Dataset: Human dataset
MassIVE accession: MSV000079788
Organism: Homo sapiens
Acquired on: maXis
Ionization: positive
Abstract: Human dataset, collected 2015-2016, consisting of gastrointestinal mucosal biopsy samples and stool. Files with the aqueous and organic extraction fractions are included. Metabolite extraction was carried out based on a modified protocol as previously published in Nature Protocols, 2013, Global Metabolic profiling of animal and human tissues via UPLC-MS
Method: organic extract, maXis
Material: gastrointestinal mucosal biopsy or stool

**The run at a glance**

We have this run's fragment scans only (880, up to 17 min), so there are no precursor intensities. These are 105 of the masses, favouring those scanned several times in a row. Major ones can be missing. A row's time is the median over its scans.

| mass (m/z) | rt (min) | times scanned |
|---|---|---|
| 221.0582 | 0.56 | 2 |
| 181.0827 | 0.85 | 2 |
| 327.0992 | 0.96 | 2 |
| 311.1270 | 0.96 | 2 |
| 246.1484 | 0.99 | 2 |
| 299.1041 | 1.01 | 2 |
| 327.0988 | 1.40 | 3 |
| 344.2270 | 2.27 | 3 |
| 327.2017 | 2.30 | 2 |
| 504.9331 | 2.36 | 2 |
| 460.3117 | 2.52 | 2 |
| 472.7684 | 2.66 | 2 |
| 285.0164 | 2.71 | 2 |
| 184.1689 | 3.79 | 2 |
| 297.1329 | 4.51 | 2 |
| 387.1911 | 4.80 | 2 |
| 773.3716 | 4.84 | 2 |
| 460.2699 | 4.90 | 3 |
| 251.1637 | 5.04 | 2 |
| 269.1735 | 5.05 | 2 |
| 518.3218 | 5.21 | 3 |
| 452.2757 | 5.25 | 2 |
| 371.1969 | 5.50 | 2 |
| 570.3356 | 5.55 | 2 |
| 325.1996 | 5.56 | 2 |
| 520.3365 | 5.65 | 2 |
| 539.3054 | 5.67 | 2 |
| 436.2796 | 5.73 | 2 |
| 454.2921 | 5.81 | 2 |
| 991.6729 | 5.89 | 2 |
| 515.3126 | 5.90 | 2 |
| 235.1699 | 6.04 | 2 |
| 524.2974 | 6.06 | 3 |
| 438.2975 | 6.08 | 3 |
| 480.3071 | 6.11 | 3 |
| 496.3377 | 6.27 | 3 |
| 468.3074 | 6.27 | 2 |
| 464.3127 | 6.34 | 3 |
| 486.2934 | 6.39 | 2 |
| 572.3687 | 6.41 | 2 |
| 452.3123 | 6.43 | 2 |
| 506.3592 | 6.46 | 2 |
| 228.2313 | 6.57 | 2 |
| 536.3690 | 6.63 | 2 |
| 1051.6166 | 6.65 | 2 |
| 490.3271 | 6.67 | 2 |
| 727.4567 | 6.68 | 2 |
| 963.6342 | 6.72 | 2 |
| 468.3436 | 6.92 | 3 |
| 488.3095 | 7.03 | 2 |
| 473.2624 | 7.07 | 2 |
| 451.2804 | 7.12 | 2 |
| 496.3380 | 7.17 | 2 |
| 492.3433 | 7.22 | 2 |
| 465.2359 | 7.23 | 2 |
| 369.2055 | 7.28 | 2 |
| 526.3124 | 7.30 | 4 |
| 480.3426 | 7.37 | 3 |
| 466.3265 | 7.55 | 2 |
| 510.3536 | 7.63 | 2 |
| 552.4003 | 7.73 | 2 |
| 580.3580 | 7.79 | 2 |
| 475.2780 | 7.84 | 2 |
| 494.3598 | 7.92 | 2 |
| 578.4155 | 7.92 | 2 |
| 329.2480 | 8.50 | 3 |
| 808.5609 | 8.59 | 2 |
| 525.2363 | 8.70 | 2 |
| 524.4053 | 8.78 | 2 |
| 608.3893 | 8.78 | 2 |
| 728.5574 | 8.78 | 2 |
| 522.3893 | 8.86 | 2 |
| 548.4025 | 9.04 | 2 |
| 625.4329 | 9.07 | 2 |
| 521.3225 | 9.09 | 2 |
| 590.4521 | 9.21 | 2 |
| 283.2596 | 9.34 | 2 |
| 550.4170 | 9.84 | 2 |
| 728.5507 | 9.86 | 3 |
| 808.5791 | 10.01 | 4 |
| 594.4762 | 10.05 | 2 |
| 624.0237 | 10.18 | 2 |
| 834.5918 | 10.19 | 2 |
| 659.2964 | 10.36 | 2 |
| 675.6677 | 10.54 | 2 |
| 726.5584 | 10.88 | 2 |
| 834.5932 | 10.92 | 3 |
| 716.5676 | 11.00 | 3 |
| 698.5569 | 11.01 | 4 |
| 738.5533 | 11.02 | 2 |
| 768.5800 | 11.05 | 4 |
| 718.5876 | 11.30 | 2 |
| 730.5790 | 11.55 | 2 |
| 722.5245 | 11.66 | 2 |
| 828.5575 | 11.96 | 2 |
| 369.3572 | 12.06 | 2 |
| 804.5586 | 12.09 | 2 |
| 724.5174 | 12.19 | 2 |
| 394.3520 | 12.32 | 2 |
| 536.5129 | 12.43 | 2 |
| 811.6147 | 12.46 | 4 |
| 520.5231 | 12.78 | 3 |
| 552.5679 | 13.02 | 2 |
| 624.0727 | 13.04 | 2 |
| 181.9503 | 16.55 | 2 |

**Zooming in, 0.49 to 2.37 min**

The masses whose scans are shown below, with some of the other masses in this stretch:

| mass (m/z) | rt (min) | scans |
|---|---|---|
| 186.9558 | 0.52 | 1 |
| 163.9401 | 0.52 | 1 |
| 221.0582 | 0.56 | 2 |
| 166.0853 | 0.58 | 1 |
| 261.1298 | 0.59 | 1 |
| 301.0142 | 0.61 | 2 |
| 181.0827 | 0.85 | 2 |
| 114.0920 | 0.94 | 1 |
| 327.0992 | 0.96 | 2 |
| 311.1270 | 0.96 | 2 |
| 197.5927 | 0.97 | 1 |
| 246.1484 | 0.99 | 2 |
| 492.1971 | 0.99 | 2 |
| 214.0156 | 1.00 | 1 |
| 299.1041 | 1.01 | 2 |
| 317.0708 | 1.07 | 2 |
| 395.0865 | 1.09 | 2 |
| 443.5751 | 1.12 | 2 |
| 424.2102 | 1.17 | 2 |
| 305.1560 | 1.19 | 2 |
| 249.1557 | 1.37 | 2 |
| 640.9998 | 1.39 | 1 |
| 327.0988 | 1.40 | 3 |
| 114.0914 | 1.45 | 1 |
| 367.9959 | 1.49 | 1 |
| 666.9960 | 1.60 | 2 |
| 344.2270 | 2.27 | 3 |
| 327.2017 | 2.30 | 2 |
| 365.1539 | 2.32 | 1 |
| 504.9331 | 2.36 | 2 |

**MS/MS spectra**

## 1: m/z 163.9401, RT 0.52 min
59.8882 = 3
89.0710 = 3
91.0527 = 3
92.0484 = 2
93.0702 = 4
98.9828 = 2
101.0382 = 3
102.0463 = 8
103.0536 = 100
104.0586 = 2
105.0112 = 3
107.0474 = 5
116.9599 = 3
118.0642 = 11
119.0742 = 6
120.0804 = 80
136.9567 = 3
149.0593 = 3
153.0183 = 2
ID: Unknown.

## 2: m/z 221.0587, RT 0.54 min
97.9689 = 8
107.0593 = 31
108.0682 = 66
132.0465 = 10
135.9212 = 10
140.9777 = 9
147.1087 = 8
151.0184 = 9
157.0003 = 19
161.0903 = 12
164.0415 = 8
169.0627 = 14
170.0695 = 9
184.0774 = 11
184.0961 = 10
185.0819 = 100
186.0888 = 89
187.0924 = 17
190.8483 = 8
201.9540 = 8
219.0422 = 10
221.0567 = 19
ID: Ion C10H10ClN4+, likely [M+H]+ of C10H9ClN4; structure open. (p = 0.75).
Chance of each structure for C10H9ClN4 [M+H]+: 4-N-(6-chloropyridazin-3-yl)benzene-1,4-diamine, Nc1ccc(Nc2ccc(Cl)nn2)cc1 (0.22); none of these (0.78)
Fragment ions: 107.0593: C6H7N2+; 170.0695: C10H8N3+; 185.0819: C10H9N4+; 221.0567: precursor

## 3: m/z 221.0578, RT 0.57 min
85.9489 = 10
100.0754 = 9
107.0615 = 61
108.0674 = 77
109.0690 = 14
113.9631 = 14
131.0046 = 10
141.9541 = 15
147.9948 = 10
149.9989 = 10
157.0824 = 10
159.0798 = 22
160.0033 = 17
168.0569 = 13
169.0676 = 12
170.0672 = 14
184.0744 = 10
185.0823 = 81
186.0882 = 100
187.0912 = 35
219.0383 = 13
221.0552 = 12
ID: Ion C10H10ClN4+, likely [M+H]+ of C10H9ClN4; structure open. (p = 0.79).
Fragment ions: 107.0615: C6H7N2+; 185.0823: C10H9N4+

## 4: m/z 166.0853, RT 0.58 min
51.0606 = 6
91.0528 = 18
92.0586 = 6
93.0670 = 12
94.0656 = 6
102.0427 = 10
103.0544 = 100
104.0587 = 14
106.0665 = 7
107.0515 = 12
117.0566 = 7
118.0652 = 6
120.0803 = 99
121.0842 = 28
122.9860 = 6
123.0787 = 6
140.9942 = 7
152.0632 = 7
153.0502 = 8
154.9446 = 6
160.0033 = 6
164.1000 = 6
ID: Ion C9H12NO2+, likely [M+H]+ of C9H11NO2; structure open. (p = 0.80).
Fragment ions: 91.0528: C7H7+; 94.0656: C6H8N+; 103.0544: C8H7+; 118.0652: C8H8N+; 120.0803: C8H10N+

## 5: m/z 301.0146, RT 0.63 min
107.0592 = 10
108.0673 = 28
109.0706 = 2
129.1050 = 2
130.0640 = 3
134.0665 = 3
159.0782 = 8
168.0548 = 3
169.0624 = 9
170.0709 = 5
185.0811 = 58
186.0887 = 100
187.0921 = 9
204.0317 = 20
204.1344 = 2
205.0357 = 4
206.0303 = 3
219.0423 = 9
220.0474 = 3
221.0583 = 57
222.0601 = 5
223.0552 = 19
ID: Precursor loses SO3 to 221.0583. Ranked ion formulas (unconfirmed): C10H10ClN4O3S+, score 0.15.

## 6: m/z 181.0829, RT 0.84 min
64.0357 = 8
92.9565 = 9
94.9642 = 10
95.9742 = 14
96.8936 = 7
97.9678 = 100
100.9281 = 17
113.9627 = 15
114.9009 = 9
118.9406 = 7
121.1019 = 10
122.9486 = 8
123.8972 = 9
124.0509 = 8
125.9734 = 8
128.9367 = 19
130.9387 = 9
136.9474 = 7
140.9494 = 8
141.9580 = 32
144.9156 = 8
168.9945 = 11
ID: Likely inorganic or metal-containing ion. (p = 0.80)

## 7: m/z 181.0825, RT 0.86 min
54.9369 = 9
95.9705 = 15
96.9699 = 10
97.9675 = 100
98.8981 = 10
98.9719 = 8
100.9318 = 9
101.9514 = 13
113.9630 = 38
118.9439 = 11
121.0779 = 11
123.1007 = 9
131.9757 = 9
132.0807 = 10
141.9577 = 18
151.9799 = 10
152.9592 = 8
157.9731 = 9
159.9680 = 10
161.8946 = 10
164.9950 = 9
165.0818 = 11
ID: Likely inorganic or metal-containing ion. A better scan would help confirm this. (p = 0.78)

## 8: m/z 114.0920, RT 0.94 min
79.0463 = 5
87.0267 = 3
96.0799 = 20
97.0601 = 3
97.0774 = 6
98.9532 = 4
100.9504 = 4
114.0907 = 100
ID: The ion is C6H12NO+. A better scan would help confirm this.

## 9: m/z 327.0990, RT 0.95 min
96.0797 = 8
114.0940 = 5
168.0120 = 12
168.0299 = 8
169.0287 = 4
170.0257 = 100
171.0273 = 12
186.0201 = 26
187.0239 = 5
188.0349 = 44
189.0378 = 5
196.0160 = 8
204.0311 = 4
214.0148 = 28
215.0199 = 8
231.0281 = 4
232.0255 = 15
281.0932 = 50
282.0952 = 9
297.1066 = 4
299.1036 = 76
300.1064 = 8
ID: Precursor loses CO to 299.1036, CH2O2 to 281.0932. Ranked ion formulas (unconfirmed): C14H19N2O5S+, score 0.42.

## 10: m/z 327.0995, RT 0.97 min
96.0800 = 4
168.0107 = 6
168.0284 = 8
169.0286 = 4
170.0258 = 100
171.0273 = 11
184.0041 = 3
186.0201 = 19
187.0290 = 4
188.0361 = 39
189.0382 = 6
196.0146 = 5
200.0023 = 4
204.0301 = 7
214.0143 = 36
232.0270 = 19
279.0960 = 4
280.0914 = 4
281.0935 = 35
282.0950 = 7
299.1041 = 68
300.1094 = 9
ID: Precursor loses CO to 299.1041, CH2O2 to 281.0935.

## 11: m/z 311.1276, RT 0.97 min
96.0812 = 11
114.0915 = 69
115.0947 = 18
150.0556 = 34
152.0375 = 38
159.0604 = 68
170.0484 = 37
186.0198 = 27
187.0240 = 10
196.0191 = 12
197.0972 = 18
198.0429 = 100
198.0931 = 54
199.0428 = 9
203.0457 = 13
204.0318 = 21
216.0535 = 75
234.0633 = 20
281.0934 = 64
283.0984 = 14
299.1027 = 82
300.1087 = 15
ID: Low-mass fragments fit 96.0812 C6H10N+.

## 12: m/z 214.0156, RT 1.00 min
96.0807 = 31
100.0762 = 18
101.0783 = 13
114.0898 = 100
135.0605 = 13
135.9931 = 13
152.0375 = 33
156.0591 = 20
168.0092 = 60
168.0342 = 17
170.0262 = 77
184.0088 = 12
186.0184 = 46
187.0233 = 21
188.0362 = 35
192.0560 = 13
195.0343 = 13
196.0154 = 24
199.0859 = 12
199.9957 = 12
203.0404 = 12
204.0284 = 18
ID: Ion formula probably C8H8NO4S+. Another ion of the same compound would help confirm this. Much of the strong signal is not assigned to this ion.

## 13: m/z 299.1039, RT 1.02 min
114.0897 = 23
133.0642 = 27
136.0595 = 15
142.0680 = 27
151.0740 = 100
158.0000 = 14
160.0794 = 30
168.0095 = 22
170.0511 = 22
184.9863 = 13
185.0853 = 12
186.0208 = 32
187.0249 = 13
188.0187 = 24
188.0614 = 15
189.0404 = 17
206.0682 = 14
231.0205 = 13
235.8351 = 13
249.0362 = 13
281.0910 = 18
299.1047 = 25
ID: Ranked ion formulas (unconfirmed): C13H19N2O4S+, score 0.10.

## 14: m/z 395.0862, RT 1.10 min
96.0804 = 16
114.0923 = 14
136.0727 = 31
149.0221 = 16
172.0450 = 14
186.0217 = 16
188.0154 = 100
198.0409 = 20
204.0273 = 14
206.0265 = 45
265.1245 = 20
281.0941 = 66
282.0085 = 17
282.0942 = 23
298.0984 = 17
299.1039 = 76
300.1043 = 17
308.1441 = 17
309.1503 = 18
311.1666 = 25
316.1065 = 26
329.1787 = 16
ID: Low-mass fragments fit 114.0923 C6H12NO+, 96.0804 C6H10N+.

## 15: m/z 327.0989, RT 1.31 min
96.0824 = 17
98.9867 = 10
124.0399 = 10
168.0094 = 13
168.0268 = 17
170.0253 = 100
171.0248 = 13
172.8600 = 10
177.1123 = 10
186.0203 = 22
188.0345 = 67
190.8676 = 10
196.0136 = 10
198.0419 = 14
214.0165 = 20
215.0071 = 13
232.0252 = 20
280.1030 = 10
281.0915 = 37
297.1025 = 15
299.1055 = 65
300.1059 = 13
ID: Precursor loses CO to 299.1055. Low-mass fragments fit 124.0399 C6H6NO2+.

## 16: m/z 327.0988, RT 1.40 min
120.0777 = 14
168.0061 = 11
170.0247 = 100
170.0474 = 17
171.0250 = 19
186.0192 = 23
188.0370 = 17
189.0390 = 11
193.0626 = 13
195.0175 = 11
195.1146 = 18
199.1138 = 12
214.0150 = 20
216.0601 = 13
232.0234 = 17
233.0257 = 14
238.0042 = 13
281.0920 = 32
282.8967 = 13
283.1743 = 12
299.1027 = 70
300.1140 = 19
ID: Precursor loses CO to 299.1027, CH2O2 to 281.0920.

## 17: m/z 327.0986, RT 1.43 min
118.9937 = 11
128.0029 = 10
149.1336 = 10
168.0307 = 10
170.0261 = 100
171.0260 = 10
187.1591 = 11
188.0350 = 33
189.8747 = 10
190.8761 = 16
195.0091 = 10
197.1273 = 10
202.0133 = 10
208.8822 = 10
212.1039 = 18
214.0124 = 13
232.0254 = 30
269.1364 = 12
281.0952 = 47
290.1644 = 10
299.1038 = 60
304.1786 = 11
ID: Precursor loses CO to 299.1038, CH2O2 to 281.0952. Ranked ion formulas (unconfirmed): C14H19N2O5S+, score 0.19.

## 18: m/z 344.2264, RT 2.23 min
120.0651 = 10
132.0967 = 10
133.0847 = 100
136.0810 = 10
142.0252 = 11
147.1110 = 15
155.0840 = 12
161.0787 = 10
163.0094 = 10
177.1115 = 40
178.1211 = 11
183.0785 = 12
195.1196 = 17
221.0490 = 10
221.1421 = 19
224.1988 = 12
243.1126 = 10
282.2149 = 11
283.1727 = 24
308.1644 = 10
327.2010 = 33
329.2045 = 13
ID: Tentatively heptaethylene glycol, OCCOCCOCCOCCOCCOCCOCCO (C14H30O8, [M+NH4]+). (p = 0.58).
Chance of each structure for C14H30O8 [M+NH4]+: heptaethylene glycol, OCCOCCOCCOCCOCCOCCOCCO (0.58); none of these (0.42)
Fragment ions: 133.0847: C6H13O3+; 155.0840: C12H11+; 177.1115: C8H17O4+; 178.1211: C11H16NO+; 283.1727: C12H27O7+; 327.2010: C14H31O8+

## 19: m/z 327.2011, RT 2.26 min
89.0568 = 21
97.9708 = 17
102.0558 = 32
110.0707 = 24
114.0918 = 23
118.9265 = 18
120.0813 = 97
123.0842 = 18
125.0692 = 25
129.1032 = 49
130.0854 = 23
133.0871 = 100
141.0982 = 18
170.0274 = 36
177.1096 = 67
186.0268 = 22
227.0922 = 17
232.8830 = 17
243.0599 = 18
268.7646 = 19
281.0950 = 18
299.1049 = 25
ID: Appears at about the same time as scan 18, and together they fit one molecule, C14H30O8, as [M+NH4]+ there and [M+H]+ here. Going by this scan only: Low-mass fragments fit 129.1032 C6H13N2O+, 120.0813 C8H10N+, 114.0918 C6H12NO+, 102.0558 C4H8NO2+. Possible markers: 120.0813 (phenylalanine immonium).

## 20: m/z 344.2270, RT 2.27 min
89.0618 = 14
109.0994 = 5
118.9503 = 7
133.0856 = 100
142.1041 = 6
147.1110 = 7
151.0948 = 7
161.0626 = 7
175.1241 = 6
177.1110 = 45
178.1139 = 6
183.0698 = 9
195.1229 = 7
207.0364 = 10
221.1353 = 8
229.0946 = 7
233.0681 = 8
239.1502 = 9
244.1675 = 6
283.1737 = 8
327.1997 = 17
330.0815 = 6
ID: Tentatively heptaethylene glycol, OCCOCCOCCOCCOCCOCCOCCO (C14H30O8, [M+NH4]+). (p = 0.58).
Chance of each structure for C14H30O8 [M+NH4]+: heptaethylene glycol, OCCOCCOCCOCCOCCOCCOCCO (0.58); none of these (0.42)
Fragment ions: 133.0856: C6H13O3+; 151.0948: C6H15O4+; 177.1110: C8H17O4+; 195.1229: C8H19O5+; 283.1737: C12H27O7+; 327.1997: C14H31O8+

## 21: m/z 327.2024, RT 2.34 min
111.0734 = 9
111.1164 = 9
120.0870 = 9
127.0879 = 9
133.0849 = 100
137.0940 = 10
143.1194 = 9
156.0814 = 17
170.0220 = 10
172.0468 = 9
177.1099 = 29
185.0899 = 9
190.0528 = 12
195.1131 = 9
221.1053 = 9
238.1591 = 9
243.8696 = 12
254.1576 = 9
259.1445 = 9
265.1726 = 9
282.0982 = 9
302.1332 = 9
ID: Appears at about the same time as scan 18, and the two masses fit one molecule, C14H30O8, as [M+NH4]+ there and [M+H]+ here. Likely heptaethylene glycol, OCCOCCOCCOCCOCCOCCOCCO (C14H30O8, [M+H]+). A better scan would help confirm this. (p = 0.89).
Chance of each structure for C14H30O8 [M+H]+: heptaethylene glycol, OCCOCCOCCOCCOCCOCCOCCO (0.89); none of these (0.11)
Fragment ions: 111.1164: C8H15+; 133.0849: C6H13O3+

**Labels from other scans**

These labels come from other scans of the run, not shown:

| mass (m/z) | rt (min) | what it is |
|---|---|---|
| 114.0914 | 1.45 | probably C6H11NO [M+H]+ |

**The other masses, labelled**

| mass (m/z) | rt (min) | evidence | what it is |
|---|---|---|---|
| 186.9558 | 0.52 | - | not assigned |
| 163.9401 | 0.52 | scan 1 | not assigned |
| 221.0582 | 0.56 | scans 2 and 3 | probably C10H9ClN4 [M+H]+ |
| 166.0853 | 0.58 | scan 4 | probably C9H11NO2 [M+H]+ |
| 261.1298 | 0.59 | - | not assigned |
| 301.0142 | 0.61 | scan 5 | not assigned |
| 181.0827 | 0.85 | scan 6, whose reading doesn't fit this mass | not assigned |
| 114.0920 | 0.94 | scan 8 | probably C6H12NO+ |
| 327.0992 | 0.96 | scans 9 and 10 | not assigned |
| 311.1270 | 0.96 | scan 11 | not assigned |
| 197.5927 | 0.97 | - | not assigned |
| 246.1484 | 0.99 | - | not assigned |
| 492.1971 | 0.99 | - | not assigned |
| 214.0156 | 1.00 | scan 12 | tentatively C8H8NO4S+ (the spectrum may be mixed) |
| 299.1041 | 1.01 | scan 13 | not assigned |
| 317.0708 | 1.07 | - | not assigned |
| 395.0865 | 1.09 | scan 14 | not assigned |
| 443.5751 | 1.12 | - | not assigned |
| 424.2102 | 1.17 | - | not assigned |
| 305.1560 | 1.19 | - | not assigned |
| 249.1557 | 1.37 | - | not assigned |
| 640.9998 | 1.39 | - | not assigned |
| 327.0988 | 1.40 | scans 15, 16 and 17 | not assigned |
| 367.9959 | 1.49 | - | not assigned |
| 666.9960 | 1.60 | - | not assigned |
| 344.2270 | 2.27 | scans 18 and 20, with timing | probably [M+NH4]+ of the molecule that gives 327.2017 (likely heptaethylene glycol), usually a lab contaminant |
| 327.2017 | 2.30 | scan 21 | likely heptaethylene glycol, C14H30O8 [M+H]+, usually a lab contaminant |
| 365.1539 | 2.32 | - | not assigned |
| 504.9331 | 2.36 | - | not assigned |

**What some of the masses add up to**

- At 2.30 min, 2 masses probably come from one molecule, likely heptaethylene glycol (C14H30O8), usually a lab contaminant: 327.2017 [M+H]+ and 344.2270 [M+NH4]+.